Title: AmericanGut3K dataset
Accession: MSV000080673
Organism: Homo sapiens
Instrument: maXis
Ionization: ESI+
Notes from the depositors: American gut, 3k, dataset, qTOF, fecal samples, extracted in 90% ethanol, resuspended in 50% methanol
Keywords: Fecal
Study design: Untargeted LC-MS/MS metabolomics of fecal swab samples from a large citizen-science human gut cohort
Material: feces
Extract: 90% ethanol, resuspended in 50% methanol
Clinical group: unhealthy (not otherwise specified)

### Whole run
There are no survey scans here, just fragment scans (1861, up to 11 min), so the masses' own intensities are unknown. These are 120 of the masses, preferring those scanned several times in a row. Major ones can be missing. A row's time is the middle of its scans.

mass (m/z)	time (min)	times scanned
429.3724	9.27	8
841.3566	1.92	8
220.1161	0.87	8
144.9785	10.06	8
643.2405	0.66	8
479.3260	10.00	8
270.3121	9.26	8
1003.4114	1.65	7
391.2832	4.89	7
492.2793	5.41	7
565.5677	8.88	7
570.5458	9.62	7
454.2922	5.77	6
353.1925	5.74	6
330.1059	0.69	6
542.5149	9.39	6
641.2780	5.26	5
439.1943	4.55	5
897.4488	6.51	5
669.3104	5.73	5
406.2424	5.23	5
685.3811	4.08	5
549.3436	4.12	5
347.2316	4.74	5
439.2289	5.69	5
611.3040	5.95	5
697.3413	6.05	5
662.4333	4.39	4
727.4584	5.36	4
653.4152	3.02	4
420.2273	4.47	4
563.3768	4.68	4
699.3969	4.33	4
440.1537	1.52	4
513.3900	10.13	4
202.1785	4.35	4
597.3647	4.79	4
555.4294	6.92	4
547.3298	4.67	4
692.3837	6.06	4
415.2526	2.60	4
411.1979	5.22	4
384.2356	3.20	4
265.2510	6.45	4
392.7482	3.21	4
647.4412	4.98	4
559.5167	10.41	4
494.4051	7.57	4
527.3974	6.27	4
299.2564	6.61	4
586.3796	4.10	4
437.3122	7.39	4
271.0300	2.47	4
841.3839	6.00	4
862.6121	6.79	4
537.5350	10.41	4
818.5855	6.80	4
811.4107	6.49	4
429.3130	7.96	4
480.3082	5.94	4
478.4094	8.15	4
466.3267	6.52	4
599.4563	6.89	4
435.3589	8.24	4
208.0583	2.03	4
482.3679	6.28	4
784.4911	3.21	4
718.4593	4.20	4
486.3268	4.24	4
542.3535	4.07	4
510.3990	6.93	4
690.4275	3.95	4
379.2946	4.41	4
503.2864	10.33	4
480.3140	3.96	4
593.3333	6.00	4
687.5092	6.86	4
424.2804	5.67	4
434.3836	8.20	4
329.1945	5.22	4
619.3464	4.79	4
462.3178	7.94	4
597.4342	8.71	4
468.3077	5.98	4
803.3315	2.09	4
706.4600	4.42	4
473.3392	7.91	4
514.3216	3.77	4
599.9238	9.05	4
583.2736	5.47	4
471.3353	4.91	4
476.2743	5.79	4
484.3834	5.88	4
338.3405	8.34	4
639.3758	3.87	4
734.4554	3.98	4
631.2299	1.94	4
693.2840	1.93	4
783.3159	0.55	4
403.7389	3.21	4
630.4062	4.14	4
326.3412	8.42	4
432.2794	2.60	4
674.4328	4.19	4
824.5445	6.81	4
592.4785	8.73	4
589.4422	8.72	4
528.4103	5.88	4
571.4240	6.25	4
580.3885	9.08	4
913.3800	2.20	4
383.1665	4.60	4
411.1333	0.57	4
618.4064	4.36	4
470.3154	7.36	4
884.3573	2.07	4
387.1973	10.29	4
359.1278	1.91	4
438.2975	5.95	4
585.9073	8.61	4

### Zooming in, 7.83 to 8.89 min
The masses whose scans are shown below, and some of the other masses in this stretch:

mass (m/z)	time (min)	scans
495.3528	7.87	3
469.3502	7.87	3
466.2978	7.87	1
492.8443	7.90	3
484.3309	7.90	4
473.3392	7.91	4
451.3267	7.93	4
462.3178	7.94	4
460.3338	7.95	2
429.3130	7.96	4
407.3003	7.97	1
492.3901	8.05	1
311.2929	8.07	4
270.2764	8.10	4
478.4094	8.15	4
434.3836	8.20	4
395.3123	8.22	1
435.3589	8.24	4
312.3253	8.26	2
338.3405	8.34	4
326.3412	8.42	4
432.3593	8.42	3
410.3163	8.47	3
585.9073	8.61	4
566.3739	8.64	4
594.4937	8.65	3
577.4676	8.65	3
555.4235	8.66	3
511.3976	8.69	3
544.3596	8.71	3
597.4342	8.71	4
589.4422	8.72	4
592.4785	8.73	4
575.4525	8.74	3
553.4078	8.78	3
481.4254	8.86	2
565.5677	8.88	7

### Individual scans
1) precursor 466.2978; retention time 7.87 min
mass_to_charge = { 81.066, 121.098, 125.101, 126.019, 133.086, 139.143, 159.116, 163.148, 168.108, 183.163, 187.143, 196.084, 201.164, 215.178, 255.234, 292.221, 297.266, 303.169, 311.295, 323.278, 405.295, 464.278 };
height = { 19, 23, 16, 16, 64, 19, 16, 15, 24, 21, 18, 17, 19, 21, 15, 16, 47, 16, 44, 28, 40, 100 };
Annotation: Ion formula probably C26H44NO4S+. This scan alone may not settle the call.

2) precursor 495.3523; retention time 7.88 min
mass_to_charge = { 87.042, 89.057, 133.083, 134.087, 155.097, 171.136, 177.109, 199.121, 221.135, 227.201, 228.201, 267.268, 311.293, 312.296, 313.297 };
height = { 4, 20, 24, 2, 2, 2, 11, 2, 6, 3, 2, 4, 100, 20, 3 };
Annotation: Ion formula probably C24H52N2O6P+. This scan alone may not settle the call. Confidence 0.73.

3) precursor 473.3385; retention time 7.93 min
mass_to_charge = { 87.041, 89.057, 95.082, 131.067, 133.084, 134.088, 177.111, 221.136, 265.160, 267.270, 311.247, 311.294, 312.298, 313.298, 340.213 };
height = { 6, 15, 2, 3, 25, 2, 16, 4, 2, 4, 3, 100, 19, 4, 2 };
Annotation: Ion formula probably C28H45N2O4+. This scan alone may not settle the call. Confidence 0.73.

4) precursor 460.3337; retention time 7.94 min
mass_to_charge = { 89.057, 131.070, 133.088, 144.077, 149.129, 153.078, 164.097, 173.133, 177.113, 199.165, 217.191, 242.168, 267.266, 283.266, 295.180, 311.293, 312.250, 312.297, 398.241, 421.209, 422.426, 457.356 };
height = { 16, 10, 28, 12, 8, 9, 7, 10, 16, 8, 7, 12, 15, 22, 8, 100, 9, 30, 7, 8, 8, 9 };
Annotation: No confident formula. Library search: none.

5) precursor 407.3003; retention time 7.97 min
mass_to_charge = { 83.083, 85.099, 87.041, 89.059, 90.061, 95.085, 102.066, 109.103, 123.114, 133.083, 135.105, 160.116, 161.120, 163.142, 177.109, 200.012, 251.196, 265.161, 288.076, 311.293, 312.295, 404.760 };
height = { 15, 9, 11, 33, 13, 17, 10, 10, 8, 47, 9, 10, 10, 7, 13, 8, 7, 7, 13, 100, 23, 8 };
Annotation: Ion formula probably C21H43O7+. Confidence 0.69.
Chance of each structure for C21H42O7 [M+H]+:
9-(1,4,7,10,13,16-hexaoxacyclooctadec-2-yl)nonan-1-ol, OCCCCCCCCCC1COCCOCCOCCOCCOCCO1: 20%
2-(octoxymethyl)-1,4,7,10,13,16-hexaoxacyclooctadecane, CCCCCCCCOCC1COCCOCCOCCOCCOCCO1: 7%
CCCCCCCCOCCOCC1COCCOCCOCCOCCO1: 3%
other: 70%

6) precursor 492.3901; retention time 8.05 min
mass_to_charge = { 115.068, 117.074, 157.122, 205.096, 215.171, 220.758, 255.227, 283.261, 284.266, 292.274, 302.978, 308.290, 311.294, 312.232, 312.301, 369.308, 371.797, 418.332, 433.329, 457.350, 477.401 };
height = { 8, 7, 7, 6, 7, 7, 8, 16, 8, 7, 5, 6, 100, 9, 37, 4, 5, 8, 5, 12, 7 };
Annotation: Precursor loses H2O + NH3 to 457.350. [M+NH4]+ of C26H50O7; probably 2-[2-[2-(2-octadecanoyloxyethoxy)ethoxy]ethoxy]acetic acid, CCCCCCCCCCCCCCCCCC(=O)OCCOCCOCCOCC(=O)O or a near isomer. This scan alone may not settle the call. Confidence 0.73.

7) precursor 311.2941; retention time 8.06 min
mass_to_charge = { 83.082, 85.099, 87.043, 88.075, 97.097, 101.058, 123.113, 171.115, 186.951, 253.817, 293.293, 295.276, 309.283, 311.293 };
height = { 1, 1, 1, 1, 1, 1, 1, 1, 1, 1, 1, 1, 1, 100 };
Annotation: Likely formula C20H38O2 ([M+H]+, ion C20H39O2+).

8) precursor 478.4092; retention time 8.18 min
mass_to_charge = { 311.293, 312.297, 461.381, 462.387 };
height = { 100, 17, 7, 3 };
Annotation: The ion is C26H56NO6+. Some main peaks are unassigned, so the spectrum may be mixed.

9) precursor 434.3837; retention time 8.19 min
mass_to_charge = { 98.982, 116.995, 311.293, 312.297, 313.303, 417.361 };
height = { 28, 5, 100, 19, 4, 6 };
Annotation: The ion is C24H52NO5+. Some main peaks are unassigned, so the spectrum may be mixed.

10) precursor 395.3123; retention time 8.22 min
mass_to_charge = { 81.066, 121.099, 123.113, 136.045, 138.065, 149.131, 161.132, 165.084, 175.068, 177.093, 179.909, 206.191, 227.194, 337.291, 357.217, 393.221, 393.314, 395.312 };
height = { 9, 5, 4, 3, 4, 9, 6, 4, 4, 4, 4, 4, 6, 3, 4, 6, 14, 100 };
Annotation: Ion formula probably C22H44NaO4+. This ion alone may not settle the call.

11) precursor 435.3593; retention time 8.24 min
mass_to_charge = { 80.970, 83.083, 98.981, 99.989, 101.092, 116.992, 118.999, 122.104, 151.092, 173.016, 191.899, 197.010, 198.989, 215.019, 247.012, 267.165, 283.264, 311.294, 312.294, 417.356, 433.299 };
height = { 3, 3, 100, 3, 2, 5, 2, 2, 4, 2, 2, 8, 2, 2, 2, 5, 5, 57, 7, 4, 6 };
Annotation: The ion is C24H52O4P+. This scan alone may not settle the call. Some main peaks are unassigned, so the spectrum may be mixed.

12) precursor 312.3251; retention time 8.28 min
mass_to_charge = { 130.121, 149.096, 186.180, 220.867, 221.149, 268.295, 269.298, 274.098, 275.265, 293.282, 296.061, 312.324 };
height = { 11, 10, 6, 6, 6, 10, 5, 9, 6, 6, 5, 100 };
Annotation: Ion formula probably C20H42NO+.

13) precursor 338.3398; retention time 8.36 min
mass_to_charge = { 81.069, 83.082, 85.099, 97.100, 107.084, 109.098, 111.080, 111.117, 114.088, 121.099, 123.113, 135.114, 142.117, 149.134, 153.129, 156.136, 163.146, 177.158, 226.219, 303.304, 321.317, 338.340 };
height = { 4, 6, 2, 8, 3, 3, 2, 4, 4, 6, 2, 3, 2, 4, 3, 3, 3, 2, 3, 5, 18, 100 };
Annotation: The ion is C22H44NO+. This scan alone may not settle the call.

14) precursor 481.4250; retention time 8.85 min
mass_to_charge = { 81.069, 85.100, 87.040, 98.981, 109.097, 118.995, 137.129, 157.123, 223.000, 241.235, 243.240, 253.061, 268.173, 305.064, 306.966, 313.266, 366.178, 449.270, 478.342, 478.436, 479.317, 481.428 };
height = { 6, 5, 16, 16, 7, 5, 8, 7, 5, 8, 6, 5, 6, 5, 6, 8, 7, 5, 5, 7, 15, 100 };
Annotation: Ion formula probably C30H57O4+. This ion alone may not settle the call.

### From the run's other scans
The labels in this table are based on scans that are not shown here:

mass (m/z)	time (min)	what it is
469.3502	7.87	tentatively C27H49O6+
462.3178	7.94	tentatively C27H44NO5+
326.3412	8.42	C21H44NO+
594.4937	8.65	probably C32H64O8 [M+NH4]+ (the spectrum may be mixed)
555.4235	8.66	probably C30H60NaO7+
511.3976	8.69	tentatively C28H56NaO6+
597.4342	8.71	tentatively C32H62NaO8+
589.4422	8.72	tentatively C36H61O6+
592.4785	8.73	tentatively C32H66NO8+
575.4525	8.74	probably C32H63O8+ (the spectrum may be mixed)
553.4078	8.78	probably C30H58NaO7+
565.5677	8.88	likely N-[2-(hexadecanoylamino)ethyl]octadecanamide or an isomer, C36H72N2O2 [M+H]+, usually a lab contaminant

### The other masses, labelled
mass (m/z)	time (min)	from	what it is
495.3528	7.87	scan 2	tentatively C24H52N2O6P+
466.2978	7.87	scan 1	tentatively C26H44NO4S+
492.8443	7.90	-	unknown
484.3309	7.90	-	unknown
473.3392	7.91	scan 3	tentatively C28H45N2O4+
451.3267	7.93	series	likely an ethoxylated polymer, one of a series with steps of C2H4O
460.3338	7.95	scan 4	unknown
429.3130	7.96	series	likely an ethoxylated polymer, one of a series with steps of C2H4O
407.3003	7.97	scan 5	tentatively C21H43O7+, in a PEG-type series, so probably a contaminant
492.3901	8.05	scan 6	likely 2-[2-[2-(2-octadecanoyloxyethoxy)ethoxy]ethoxy]acetic acid or an isomer, C26H50O7 [M+NH4]+, usually a lab contaminant
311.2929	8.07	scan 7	probably C20H38O2 [M+H]+
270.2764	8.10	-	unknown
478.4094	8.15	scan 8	probably C26H56NO6+ (the spectrum may be mixed)
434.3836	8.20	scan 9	probably C24H52NO5+ (the spectrum may be mixed)
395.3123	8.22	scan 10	tentatively C22H44NaO4+
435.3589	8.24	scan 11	probably C24H52O4P+ (the spectrum may be mixed)
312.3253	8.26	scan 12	tentatively C20H42NO+
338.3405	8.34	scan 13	probably C22H44NO+
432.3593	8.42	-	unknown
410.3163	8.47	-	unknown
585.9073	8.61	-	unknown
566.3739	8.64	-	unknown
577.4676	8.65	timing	probably [M+H]+ of the molecule that gives 594.4937 (C32H64O8)
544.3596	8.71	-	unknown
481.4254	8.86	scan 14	tentatively C30H57O4+

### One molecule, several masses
- At 8.65 min, 2 masses probably come from one molecule, C32H64O8: 594.4937 [M+NH4]+ and 577.4676 [M+H]+.